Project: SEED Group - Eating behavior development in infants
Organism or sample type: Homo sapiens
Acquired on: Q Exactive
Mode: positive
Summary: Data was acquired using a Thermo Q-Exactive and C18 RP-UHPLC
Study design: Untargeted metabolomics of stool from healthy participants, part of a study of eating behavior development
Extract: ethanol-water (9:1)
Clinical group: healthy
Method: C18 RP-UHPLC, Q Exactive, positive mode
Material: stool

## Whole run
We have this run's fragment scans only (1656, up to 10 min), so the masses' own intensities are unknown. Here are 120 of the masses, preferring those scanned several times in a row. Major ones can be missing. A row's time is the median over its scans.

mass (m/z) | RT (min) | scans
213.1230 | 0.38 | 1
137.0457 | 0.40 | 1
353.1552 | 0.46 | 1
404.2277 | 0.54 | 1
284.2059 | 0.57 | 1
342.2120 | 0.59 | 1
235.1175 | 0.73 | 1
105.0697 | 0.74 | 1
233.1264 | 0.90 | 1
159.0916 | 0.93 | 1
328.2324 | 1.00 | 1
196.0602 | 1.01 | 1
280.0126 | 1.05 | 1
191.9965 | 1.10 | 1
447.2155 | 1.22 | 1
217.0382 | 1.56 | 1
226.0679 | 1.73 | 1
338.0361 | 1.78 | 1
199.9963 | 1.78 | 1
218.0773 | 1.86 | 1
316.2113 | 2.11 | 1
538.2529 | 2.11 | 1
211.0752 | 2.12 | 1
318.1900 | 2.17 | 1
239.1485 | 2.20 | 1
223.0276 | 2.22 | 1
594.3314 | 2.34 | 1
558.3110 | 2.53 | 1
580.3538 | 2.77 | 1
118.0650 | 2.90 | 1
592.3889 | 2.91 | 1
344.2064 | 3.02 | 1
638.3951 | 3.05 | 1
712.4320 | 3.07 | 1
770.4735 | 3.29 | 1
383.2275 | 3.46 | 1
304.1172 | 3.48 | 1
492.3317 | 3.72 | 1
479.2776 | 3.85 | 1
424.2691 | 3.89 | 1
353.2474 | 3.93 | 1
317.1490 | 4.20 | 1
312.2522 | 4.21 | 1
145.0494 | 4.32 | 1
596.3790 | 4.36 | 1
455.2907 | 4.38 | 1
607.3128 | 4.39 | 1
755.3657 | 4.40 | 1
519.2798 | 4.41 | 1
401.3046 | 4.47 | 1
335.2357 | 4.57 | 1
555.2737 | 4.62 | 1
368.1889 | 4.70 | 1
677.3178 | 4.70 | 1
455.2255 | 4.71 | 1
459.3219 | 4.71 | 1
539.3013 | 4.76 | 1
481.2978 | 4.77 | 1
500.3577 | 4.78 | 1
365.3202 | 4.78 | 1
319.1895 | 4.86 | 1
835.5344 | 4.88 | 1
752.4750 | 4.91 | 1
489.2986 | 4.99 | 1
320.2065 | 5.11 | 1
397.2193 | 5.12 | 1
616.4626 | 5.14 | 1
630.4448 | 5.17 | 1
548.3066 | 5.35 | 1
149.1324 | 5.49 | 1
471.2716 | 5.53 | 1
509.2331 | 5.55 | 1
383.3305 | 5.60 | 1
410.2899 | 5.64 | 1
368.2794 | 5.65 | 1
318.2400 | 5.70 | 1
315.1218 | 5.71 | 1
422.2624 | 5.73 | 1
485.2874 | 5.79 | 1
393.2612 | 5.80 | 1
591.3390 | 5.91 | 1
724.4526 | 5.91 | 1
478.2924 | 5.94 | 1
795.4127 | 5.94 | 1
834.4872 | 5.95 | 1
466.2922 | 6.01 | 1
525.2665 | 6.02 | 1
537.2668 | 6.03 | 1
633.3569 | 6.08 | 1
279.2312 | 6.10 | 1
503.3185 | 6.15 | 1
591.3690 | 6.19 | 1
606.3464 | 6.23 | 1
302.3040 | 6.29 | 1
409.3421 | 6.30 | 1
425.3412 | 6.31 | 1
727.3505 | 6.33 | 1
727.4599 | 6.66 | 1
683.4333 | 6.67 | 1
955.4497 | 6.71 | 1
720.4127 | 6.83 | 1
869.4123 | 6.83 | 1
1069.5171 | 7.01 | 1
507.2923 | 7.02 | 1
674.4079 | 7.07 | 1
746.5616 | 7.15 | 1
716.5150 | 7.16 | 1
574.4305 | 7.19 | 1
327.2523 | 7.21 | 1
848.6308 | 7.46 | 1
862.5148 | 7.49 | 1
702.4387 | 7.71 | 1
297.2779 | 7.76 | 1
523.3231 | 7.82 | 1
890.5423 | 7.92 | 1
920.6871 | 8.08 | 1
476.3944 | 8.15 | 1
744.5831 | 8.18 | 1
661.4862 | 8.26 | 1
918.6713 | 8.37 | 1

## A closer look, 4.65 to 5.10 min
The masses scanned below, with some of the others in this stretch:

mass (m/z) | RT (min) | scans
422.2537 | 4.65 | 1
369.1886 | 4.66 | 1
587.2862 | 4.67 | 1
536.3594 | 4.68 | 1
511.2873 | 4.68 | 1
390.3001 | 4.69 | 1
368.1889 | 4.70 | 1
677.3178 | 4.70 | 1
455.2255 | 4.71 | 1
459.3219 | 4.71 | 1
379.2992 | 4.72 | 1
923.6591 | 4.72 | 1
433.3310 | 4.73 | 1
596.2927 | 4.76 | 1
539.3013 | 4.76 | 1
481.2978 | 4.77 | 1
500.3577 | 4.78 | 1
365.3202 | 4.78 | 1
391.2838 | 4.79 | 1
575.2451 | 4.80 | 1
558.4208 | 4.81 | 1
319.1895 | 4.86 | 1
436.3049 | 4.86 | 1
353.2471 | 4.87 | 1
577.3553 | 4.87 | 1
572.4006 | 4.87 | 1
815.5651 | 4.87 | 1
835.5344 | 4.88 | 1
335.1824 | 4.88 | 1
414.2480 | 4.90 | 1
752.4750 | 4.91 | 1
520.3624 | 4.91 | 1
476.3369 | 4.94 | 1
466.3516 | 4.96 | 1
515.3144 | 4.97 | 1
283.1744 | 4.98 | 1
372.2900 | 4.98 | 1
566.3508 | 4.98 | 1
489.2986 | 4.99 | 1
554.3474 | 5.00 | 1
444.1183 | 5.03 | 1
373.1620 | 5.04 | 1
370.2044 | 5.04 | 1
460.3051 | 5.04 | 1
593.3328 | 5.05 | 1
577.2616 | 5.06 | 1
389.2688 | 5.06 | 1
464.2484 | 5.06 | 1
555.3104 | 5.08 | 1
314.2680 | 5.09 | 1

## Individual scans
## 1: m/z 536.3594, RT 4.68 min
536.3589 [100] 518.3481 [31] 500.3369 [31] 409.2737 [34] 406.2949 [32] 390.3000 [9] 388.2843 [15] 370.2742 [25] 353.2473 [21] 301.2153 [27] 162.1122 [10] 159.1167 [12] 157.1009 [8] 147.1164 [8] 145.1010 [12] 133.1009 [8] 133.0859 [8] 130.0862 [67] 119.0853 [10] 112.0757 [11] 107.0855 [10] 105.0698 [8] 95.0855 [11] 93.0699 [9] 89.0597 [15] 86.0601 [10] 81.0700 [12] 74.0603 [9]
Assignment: Tentative composition C30H50NO7+. This scan alone may not settle the call.
Candidates for C30H51NO8 [M+H-H2O]+, with the chance of each: CC(CCC(=O)O)C1CCC2C3C(O)CC4CC(NC(C=O)C(O)C(O)C(O)CO)CCC4(C)C3CCC12C, p=0.10 | other, p=0.90
Peak formulas, by exact mass: m/z 74.0603 C3H8NO+ | m/z 81.0700 C6H9+ | m/z 86.0601 C4H8NO+ | m/z 93.0699 C7H9+ | m/z 95.0855 C7H11+ | m/z 105.0698 C8H9+ | m/z 107.0855 C8H11+ | m/z 112.0757 C6H10NO+ | m/z 119.0853 C9H11+ | m/z 130.0862 C6H12NO2+ | m/z 145.1010 C11H13+ | m/z 147.1164 C11H15+ | m/z 157.1009 C12H13+ | m/z 159.1167 C12H15+ | m/z 162.1122 C7H16NO3+ | m/z 301.2153 C20H29O2+ | m/z 370.2742 C24H36NO2+ loss of C6H14O5 | m/z 388.2843 C24H38NO3+ loss of C6H12O4 | m/z 390.3000 C24H40NO3+ loss of C6H10O4 | m/z 406.2949 C24H40NO4+ loss of C6H10O3 | m/z 409.2737 C27H37O3+ | m/z 500.3369 C30H46NO5+ loss of 2 H2O | m/z 518.3481 C30H48NO6+ loss of H2O | m/z 536.3589 C30H50NO7+ (precursor)

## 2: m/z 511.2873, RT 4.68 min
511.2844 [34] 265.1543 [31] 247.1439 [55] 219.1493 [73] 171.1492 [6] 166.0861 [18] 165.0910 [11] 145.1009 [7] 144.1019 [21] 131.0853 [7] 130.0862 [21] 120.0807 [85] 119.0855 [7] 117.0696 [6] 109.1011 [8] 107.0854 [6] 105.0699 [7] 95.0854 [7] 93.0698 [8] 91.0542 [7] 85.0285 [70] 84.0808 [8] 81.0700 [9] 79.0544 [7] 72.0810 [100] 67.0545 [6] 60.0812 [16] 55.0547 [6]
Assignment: [M+H]+ of C28H38N4O5; a weak lead is Bilaid A, CC(C)C(NC(=O)C(N)Cc1ccccc1)C(=O)NC(C(=O)NC(Cc1ccccc1)C(=O)O)C(C)C or something close to it.
Peak formulas, by exact mass: m/z 55.0547 C4H7+ | m/z 60.0812 C3H10N+ | m/z 67.0545 C5H7+ | m/z 72.0810 C4H10N+ | m/z 79.0544 C6H7+ | m/z 81.0700 C6H9+ | m/z 84.0808 C5H10N+ | m/z 85.0285 C4H5O2+ | m/z 91.0542 C7H7+ | m/z 93.0698 C7H9+ | m/z 95.0854 C7H11+ | m/z 105.0699 C8H9+ | m/z 107.0854 C8H11+ | m/z 109.1011 C8H13+ | m/z 117.0696 C9H9+ | m/z 119.0855 C9H11+ | m/z 120.0807 C8H10N+ | m/z 130.0862 C6H12NO2+ | m/z 131.0853 C10H11+ | m/z 144.1019 C7H14NO2+ | m/z 145.1009 C11H13+ | m/z 165.0910 C10H13O2+ | m/z 166.0861 C9H12NO2+ | m/z 171.1492 C9H19N2O+ | m/z 219.1493 C13H19N2O+ | m/z 247.1439 C14H19N2O2+ | m/z 265.1543 C14H21N2O3+

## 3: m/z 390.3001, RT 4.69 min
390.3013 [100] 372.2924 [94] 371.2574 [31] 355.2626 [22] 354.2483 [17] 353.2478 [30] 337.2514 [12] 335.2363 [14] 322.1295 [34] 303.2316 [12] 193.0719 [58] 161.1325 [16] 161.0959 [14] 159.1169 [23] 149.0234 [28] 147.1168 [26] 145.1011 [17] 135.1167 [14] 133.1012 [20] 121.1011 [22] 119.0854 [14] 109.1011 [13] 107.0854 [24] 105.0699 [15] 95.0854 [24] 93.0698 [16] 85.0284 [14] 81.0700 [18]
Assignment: Ion formula C24H40NO3+; adduct and structure open. Likely class: Steroids and steroid derivatives.
Peak formulas, by exact mass: m/z 81.0700 C6H9+ | m/z 85.0284 C4H5O2+ | m/z 93.0698 C7H9+ | m/z 95.0854 C7H11+ | m/z 105.0699 C8H9+ | m/z 107.0854 C8H11+ | m/z 109.1011 C8H13+ | m/z 119.0854 C9H11+ | m/z 121.1011 C9H13+ | m/z 135.1167 C10H15+ | m/z 145.1011 C11H13+ | m/z 147.1168 C11H15+ | m/z 149.0234 C8H5O3+ | m/z 159.1169 C12H15+ | m/z 161.0959 C11H13O+ | m/z 161.1325 C12H17+ | m/z 303.2316 C20H31O2+ loss of C4H9NO | m/z 337.2514 C24H33O+ loss of 2 H2O + NH3 | m/z 355.2626 C24H35O2+ loss of H2O + NH3 | m/z 390.3013 C24H40NO3+ (precursor)

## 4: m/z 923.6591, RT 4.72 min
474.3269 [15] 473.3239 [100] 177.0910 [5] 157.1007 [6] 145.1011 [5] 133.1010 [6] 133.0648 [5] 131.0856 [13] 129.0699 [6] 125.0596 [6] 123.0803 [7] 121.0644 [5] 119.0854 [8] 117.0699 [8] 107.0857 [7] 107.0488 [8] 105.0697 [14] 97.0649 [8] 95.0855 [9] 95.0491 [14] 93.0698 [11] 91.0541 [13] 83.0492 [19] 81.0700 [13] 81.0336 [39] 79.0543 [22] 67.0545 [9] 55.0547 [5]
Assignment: Low-mass fragments fit 157.1007 C12H13+, 145.1011 C11H13+, 131.0856 C10H11+, 129.0699 C10H9+, 125.0596 C7H9O2+, 123.0803 C8H11O+, 119.0854 C9H11+, 117.0699 C9H9+, 107.0857 C8H11+, 105.0697 C8H9+, 97.0649 C6H9O+, 95.0855 C7H11+, 95.0491 C6H7O+, 93.0698 C7H9+, 91.0541 C7H7+, 83.0492 C5H7O+, 81.0700 C6H9+, 81.0336 C5H5O+, 79.0543 C6H7+, 67.0545 C5H7+, 55.0547 C4H7+. Formula: undetermined. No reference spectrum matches.

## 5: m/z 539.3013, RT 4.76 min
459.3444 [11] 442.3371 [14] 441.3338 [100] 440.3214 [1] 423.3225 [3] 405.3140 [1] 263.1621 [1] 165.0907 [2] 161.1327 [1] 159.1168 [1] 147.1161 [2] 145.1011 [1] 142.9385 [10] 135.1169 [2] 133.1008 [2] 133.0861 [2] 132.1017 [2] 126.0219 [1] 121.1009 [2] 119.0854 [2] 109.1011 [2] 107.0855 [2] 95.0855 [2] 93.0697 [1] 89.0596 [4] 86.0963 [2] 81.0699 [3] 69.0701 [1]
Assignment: C27H48NaO7S+; most likely C27H48O7S as [M+Na]+. No structure assigned. Likely class: Steroids and steroid derivatives.
Peak formulas, by exact mass: m/z 441.3338 C27H46NaO3+ loss of H2O4S | m/z 459.3444 C27H48NaO4+ loss of SO3

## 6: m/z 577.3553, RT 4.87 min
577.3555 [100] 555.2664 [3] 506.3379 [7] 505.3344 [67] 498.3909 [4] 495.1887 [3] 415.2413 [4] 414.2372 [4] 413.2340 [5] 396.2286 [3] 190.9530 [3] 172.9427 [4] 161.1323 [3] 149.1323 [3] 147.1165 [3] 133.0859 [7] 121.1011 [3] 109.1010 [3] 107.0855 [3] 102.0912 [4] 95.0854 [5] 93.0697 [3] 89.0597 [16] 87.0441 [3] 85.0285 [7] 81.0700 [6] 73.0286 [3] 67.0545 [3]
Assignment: C27H54NaO11+; most likely C27H54O11 as [M+Na]+. No structure assigned. Another ion of the same compound would help confirm this.
Peak formulas, by exact mass: m/z 67.0545 C5H7+ | m/z 73.0286 C3H5O2+ | m/z 81.0700 C6H9+ | m/z 85.0285 C4H5O2+ | m/z 87.0441 C4H7O2+ | m/z 89.0597 C4H9O2+ | m/z 93.0697 C7H9+ | m/z 95.0854 C7H11+ | m/z 107.0855 C8H11+ | m/z 109.1010 C8H13+ | m/z 121.1011 C9H13+ | m/z 147.1165 C11H15+ | m/z 149.1323 C11H17+ | m/z 161.1323 C12H17+ | m/z 505.3344 C24H50NaO9+ loss of C3H4O2 | m/z 577.3555 C27H54NaO11+ (precursor)

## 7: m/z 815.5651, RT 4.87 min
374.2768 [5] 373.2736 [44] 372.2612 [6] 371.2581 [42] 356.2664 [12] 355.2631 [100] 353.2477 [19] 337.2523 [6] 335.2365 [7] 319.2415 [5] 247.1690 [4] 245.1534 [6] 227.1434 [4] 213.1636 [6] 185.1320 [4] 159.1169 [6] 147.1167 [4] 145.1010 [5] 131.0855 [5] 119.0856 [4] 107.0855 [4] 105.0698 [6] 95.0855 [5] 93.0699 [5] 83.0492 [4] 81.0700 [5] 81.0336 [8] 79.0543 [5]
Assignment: Low-mass fragments fit 159.1169 C12H15+, 145.1010 C11H13+, 105.0698 C8H9+, 81.0336 C5H5O+, 79.0543 C6H7+. Formula: undetermined. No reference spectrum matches.

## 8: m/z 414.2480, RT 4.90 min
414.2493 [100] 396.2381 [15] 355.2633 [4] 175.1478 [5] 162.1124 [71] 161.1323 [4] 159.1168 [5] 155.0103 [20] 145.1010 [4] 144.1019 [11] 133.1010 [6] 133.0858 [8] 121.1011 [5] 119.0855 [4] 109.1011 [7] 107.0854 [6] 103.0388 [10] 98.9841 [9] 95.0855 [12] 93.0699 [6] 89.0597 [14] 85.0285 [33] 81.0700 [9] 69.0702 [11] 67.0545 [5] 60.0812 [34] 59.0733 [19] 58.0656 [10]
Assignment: C21H36NO7+; most likely C21H35NO7 as [M+H]+. No structure assigned.
Peak formulas, by exact mass: m/z 58.0656 C3H8N+ | m/z 60.0812 C3H10N+ | m/z 67.0545 C5H7+ | m/z 69.0702 C5H9+ | m/z 81.0700 C6H9+ | m/z 85.0285 C4H5O2+ | m/z 89.0597 C4H9O2+ | m/z 93.0699 C7H9+ | m/z 95.0855 C7H11+ | m/z 103.0388 C4H7O3+ | m/z 107.0854 C8H11+ | m/z 109.1011 C8H13+ | m/z 119.0855 C9H11+ | m/z 121.1011 C9H13+ | m/z 144.1019 C7H14NO2+ | m/z 145.1010 C11H13+ | m/z 159.1168 C12H15+ | m/z 161.1323 C12H17+ | m/z 162.1124 C7H16NO3+ | m/z 175.1478 C13H19+ | m/z 396.2381 C21H34NO6+ loss of H2O | m/z 414.2493 C21H36NO7+ (precursor)

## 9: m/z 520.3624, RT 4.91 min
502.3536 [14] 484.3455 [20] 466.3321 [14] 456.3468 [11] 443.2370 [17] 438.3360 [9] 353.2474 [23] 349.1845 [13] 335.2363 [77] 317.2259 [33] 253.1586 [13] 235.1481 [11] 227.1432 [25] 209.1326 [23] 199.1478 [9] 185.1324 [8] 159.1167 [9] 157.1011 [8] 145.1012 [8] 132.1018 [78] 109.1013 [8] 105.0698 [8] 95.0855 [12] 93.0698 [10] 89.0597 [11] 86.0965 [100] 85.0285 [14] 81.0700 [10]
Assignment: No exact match. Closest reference: Ile/Leu-gMCA, CCC(C)C(NC(=O)CCC(C)C1CCC2C3C(O)C(O)C4CC(O)CCC4(C)C3CCC12C)C(=O)O ([M+H]+ 522.3789), shifted by -2.0157 (-H2). (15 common, 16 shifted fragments) That gives C30H49NO6 ([M+H]+). The formula is firmer than the structure.
Peak formulas, by exact mass: m/z 81.0700 C6H9+ | m/z 86.0965 C5H12N+ | m/z 93.0698 C7H9+ | m/z 95.0855 C7H11+ | m/z 105.0698 C8H9+ | m/z 109.1013 C8H13+ | m/z 132.1018 C6H14NO2+ | m/z 145.1012 C11H13+ | m/z 157.1011 C12H13+ | m/z 159.1167 C12H15+ | m/z 185.1324 C14H17+ | m/z 199.1478 C15H19+ | m/z 209.1326 C16H17+ | m/z 227.1432 C16H19O+ | m/z 235.1481 C18H19+ | m/z 438.3360 C29H44NO2+ | m/z 466.3321 C30H44NO3+ loss of 3 H2O | m/z 502.3536 C30H48NO5+ loss of H2O

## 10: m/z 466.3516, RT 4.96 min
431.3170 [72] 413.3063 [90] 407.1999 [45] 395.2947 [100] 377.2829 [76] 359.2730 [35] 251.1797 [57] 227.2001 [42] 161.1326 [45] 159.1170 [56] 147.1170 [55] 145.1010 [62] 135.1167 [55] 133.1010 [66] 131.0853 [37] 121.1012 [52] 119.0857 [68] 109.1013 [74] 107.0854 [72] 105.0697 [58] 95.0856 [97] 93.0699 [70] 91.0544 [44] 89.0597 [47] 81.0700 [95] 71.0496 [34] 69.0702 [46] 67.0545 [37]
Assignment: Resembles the [M+NH4]+ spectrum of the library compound (CCC1C(O)C2C(CC(O)C3(C)C(C(C)CC(C)C(=O)O)CCC23)C2(C)CCC(O)CC12, m/z 468.3684); the precursor differs by -H2. (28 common, 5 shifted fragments) Ion C27H48NO5+, neutral C27H44O5. Treat the relationship as a lead only.
Peak formulas, by exact mass: m/z 67.0545 C5H7+ | m/z 69.0702 C5H9+ | m/z 81.0700 C6H9+ | m/z 91.0544 C7H7+ | m/z 93.0699 C7H9+ | m/z 95.0856 C7H11+ | m/z 105.0697 C8H9+ | m/z 107.0854 C8H11+ | m/z 109.1013 C8H13+ | m/z 119.0857 C9H11+ | m/z 121.1012 C9H13+ | m/z 131.0853 C10H11+ | m/z 135.1167 C10H15+ | m/z 145.1010 C11H13+ | m/z 147.1170 C11H15+ | m/z 159.1170 C12H15+ | m/z 161.1326 C12H17+ | m/z 251.1797 C19H23+ | m/z 395.2947 C27H39O2+ | m/z 413.3063 C27H41O3+ loss of 2 H2O + NH3

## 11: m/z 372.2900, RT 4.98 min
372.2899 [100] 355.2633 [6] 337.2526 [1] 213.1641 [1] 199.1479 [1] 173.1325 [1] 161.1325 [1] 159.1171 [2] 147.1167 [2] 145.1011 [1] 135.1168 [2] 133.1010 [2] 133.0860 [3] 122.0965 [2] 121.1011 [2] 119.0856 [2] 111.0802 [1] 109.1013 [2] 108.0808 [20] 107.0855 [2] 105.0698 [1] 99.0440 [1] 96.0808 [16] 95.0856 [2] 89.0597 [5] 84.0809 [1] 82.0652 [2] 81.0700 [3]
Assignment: C24H38NO2+; most likely C24H37NO2 as [M+H]+. No structure assigned. Likely class: Steroids and steroid derivatives.
Peak formulas, by exact mass: m/z 81.0700 C6H9+ | m/z 82.0652 C5H8N+ | m/z 84.0809 C5H10N+ | m/z 95.0856 C7H11+ | m/z 96.0808 C6H10N+ | m/z 99.0440 C5H7O2+ | m/z 105.0698 C8H9+ | m/z 107.0855 C8H11+ | m/z 108.0808 C7H10N+ | m/z 109.1013 C8H13+ | m/z 111.0802 C7H11O+ | m/z 119.0856 C9H11+ | m/z 121.1011 C9H13+ | m/z 122.0965 C8H12N+ | m/z 135.1168 C10H15+ | m/z 145.1011 C11H13+ | m/z 147.1167 C11H15+ | m/z 159.1171 C12H15+ | m/z 161.1325 C12H17+ | m/z 173.1325 C13H17+ loss of C11H21NO2 | m/z 199.1479 C15H19+ loss of C9H19NO2 | m/z 213.1641 C16H21+ loss of C8H17NO2 | m/z 337.2526 C24H33O+ loss of H2O + NH3 | m/z 355.2633 C24H35O2+ loss of NH3 | m/z 372.2899 C24H38NO2+ (precursor)

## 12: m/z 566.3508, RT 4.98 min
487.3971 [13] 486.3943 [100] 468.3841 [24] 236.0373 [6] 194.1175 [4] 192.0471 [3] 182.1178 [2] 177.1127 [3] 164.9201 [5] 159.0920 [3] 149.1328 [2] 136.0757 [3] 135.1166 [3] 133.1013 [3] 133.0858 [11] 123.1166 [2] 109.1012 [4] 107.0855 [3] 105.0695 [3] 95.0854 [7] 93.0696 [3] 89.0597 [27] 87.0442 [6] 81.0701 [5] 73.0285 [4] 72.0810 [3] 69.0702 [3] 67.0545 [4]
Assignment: Tentative composition C31H52NO6S+.
Peak formulas, by exact mass: m/z 67.0545 C5H7+ | m/z 81.0701 C6H9+ | m/z 87.0442 C4H7O2+ | m/z 95.0854 C7H11+ | m/z 194.1175 C11H16NO2+ | m/z 236.0373 C11H10NO3S+ | m/z 468.3841 C31H50NO2+ loss of H2O4S | m/z 486.3943 C31H52NO3+ loss of SO3

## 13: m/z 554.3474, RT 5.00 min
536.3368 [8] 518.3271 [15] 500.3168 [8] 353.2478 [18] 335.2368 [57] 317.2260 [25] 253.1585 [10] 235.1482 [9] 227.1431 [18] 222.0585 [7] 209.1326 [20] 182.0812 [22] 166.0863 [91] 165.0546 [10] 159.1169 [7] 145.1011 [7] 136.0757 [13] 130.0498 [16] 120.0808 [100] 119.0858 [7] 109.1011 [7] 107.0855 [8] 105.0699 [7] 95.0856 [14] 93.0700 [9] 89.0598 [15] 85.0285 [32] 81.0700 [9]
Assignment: C33H48NO6+; most likely C33H47NO6 as [M+H]+. No structure assigned. Likely class: Steroids and steroid derivatives.
Candidates for C33H47NO6 [M+H]+, with the chance of each: CC(CCC(=O)NC(Cc1ccccc1)C(=O)O)C1CCC2C3C(=O)CC4CC(O)CCC4(C)C3CC(O)C12C (in silico), p=0.13 | other, p=0.87
Peak formulas, by exact mass: m/z 81.0700 C6H9+ | m/z 85.0285 C4H5O2+ | m/z 93.0700 C7H9+ | m/z 95.0856 C7H11+ | m/z 105.0699 C8H9+ | m/z 107.0855 C8H11+ | m/z 109.1011 C8H13+ | m/z 119.0858 C9H11+ | m/z 120.0808 C8H10N+ | m/z 130.0498 C5H8NO3+ | m/z 136.0757 C8H10NO+ | m/z 145.1011 C11H13+ | m/z 159.1169 C12H15+ | m/z 165.0546 C9H9O3+ | m/z 166.0863 C9H12NO2+ | m/z 182.0812 C9H12NO3+ | m/z 209.1326 C16H17+ | m/z 227.1431 C16H19O+ | m/z 235.1482 C18H19+ | m/z 253.1585 C18H21O+ | m/z 317.2260 C24H29+ | m/z 335.2368 C24H31O+ | m/z 353.2478 C24H33O2+ | m/z 500.3168 C33H42NO3+ loss of 3 H2O | m/z 518.3271 C33H44NO4+ loss of 2 H2O | m/z 536.3368 C33H46NO5+ loss of H2O

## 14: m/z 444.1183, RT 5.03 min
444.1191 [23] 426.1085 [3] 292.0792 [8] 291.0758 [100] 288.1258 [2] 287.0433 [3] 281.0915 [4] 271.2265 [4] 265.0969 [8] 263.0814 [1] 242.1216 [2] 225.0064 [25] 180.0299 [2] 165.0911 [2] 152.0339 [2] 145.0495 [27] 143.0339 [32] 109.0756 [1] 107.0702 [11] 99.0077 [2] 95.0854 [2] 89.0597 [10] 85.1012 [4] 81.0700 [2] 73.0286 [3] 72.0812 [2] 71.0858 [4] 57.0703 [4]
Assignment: Ranked ion formulas (unconfirmed): C24H18N3O6+, score 0.61; C15H28NO10P2+, score 0.19. Top candidate: [M+H]+ of C24H17N3O6. Under C24H18N3O6+: fragments: 291.0758 C17H11N2O3+, 265.0969 C16H13N2O2+, 145.0495 C6H9O4+, 143.0339 C6H7O4+. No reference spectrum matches.

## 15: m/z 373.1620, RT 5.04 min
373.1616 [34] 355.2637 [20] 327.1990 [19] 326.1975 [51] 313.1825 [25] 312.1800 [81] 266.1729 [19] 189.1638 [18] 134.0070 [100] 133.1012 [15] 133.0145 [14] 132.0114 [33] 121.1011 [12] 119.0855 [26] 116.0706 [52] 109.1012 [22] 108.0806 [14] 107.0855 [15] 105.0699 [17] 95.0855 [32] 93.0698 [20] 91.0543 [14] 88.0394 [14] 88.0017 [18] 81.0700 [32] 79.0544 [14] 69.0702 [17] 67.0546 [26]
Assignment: Tentative composition C19H26NaO6+.

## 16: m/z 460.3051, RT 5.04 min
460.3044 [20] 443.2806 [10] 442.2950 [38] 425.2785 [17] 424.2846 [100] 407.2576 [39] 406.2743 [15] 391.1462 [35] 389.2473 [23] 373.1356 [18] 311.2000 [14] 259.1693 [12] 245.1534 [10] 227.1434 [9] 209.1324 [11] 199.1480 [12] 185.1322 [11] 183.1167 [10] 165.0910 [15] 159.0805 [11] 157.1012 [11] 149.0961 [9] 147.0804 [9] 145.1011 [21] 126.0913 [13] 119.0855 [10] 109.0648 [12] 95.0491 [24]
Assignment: Ion formula C27H42NO5+; adduct and structure open.
Peak formulas, by exact mass: m/z 95.0491 C6H7O+ | m/z 109.0648 C7H9O+ | m/z 119.0855 C9H11+ | m/z 126.0913 C7H12NO+ | m/z 145.1011 C11H13+ | m/z 147.0804 C10H11O+ | m/z 149.0961 C10H13O+ | m/z 157.1012 C12H13+ | m/z 159.0805 C11H11O+ | m/z 165.0910 C10H13O2+ | m/z 183.1167 C14H15+ | m/z 185.1322 C14H17+ | m/z 199.1480 C15H19+ | m/z 209.1324 C16H17+ | m/z 227.1434 C16H19O+ | m/z 245.1534 C16H21O2+ | m/z 259.1693 C17H23O2+ | m/z 311.2000 C21H27O2+ loss of C6H15NO3 | m/z 389.2473 C27H33O2+ | m/z 406.2743 C27H36NO2+ loss of 3 H2O | m/z 407.2576 C27H35O3+ loss of 2 H2O + NH3 | m/z 424.2846 C27H38NO3+ loss of 2 H2O | m/z 442.2950 C27H40NO4+ loss of H2O | m/z 443.2806 C27H39O5+ loss of NH3 | m/z 460.3044 C27H42NO5+ (precursor)

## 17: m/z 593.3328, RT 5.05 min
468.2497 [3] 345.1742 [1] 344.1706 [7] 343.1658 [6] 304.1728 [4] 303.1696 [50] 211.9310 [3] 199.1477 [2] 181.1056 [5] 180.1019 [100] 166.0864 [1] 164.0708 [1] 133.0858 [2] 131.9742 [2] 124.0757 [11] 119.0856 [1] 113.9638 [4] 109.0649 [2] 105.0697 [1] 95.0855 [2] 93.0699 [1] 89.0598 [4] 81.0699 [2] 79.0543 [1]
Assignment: [M+H]+ of C33H44N4O6; best candidate, uncertain: Urobilinogen, CCC1=C(C)C(Cc2[nH]c(Cc3[nH]c(CC4NC(=O)C(C)=C4CC)c(C)c3CCC(=O)O)c(CCC(=O)O)c2C)NC1=O. Likely class: Tetrapyrroles and derivatives.
Candidates for C33H44N4O6 [M+H]+, with the chance of each: Urobilinogen, CCC1=C(C)C(Cc2[nH]c(Cc3[nH]c(CC4NC(=O)C(C)=C4CC)c(C)c3CCC(=O)O)c(CCC(=O)O)c2C)NC1=O, p=0.69 | CCC1=C(C)C(Cc2[nH]c(Cc3[nH]c(CC4NC(=O)C(CC)=C4C)c(C)c3CCC(=O)O)c(CCC(=O)O)c2C)NC1=O, p=0.06 | other, p=0.25
Peak formulas, by exact mass: m/z 124.0757 C7H10NO+ | m/z 180.1019 C10H14NO2+ | m/z 303.1696 C17H23N2O3+ | m/z 343.1658 C19H23N2O4+

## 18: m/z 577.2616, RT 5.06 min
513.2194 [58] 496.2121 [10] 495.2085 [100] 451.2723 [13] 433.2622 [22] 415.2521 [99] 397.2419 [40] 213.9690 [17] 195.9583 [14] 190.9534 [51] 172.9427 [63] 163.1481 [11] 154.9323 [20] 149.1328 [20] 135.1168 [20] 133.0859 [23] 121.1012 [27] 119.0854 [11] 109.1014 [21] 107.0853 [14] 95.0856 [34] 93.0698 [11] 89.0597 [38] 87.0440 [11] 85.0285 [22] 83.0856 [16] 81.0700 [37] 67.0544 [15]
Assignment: Tentative composition C26H37N6O9+. This spectrum alone may not be enough to confirm it.
Peak formulas, by exact mass: m/z 67.0544 C5H7+ | m/z 81.0700 C6H9+ | m/z 83.0856 C6H11+ | m/z 85.0285 C4H5O2+ | m/z 87.0440 C4H7O2+ | m/z 89.0597 C4H9O2+ | m/z 93.0698 C7H9+ | m/z 95.0856 C7H11+ | m/z 107.0853 C8H11+ | m/z 109.1014 C8H13+ | m/z 119.0854 C9H11+ | m/z 121.1012 C9H13+ | m/z 135.1168 C10H15+ | m/z 149.1328 C11H17+ | m/z 163.1481 C12H19+ | m/z 495.2085 C22H31N4O9+ loss of C4H6N2 | m/z 513.2194 C25H31N5O7+•

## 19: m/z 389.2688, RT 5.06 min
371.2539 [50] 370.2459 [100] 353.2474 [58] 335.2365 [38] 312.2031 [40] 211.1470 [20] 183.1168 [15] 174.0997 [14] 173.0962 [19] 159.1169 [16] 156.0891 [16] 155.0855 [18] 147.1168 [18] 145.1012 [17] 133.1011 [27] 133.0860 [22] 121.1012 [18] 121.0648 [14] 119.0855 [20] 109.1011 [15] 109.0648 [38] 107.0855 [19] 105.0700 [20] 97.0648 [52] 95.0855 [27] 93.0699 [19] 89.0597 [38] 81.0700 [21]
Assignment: C24H37O4+; most likely C24H36O4 as [M+H]+. No structure assigned. Likely class: Steroids and steroid derivatives.
Candidates for C24H36O4 [M+H]+, with the chance of each: 3beta-Hydroxy-7-oxochol-5-en-24-oic Acid, CC(CCC(=O)O)C1CCC2C3C(=O)C=C4CC(O)CCC4(C)C3CCC12C, p=0.08 | 6beta-Hydroxy-3-oxochol-4-en-24-oic Acid, CC(CCC(=O)O)C1CCC2C3CC(O)C4=CC(=O)CCC4(C)C3CCC12C, p=0.06 | other, p=0.86
Peak formulas, by exact mass: m/z 81.0700 C6H9+ | m/z 93.0699 C7H9+ | m/z 95.0855 C7H11+ | m/z 97.0648 C6H9O+ | m/z 105.0700 C8H9+ | m/z 107.0855 C8H11+ | m/z 109.0648 C7H9O+ | m/z 109.1011 C8H13+ | m/z 119.0855 C9H11+ | m/z 121.0648 C8H9O+ | m/z 121.1012 C9H13+ | m/z 145.1012 C11H13+ | m/z 147.1168 C11H15+ | m/z 155.0855 C12H11+ | m/z 159.1169 C12H15+ | m/z 173.0962 C12H13O+ | m/z 183.1168 C14H15+ | m/z 335.2365 C24H31O+ loss of 3 H2O | m/z 353.2474 C24H33O2+ loss of 2 H2O

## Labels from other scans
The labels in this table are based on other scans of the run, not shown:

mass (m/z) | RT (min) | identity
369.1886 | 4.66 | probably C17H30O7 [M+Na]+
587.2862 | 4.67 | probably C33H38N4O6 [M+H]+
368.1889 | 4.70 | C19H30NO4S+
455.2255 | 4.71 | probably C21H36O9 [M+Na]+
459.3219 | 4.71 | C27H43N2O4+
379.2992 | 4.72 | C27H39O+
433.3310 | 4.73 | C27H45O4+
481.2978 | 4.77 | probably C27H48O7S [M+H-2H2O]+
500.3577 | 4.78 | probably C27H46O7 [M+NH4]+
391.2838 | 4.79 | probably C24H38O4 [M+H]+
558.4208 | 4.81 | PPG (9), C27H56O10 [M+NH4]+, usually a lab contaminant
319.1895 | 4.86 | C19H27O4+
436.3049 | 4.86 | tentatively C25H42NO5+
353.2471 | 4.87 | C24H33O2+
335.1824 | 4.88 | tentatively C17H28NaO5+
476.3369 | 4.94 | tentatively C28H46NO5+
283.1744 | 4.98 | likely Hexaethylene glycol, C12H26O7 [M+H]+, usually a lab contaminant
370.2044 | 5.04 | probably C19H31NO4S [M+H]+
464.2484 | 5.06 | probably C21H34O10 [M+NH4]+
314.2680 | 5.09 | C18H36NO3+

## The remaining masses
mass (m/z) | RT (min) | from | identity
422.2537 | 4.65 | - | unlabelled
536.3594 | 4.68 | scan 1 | tentatively C30H50NO7+
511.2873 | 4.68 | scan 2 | tentatively Bilaid A or an isomer, C28H38N4O5 [M+H]+
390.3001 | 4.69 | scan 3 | C24H40NO3+
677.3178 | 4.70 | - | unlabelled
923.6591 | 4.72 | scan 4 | unlabelled
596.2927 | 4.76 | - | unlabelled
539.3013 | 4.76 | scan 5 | probably C27H48O7S [M+Na]+
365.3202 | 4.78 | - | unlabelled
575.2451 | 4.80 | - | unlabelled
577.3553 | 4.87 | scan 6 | probably C27H54O11 [M+Na]+
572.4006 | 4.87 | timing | probably [M+NH4]+ of the molecule that gives 577.3553 (C27H54O11)
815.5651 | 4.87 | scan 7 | unlabelled
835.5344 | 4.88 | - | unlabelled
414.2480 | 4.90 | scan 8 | probably C21H35NO7 [M+H]+
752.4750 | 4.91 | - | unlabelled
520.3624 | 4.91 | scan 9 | probably C30H49NO6 [M+H]+
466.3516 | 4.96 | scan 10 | probably C27H44O5 [M+NH4]+
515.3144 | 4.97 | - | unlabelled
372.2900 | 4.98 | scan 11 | probably C24H37NO2 [M+H]+
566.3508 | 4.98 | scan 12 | tentatively C31H52NO6S+
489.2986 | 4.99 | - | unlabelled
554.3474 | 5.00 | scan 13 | probably C33H47NO6 [M+H]+
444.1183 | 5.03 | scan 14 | unlabelled
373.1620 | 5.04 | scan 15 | tentatively C19H26NaO6+
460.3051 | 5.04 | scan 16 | C27H42NO5+
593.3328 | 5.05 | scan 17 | tentatively Urobilinogen, C33H44N4O6 [M+H]+
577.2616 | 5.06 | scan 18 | tentatively C26H37N6O9+
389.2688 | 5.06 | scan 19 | probably C24H36O4 [M+H]+
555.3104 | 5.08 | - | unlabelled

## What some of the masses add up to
- At 4.87 min, 2 masses probably come from one molecule, C27H54O11: 577.3553 [M+Na]+ and 572.4006 [M+NH4]+.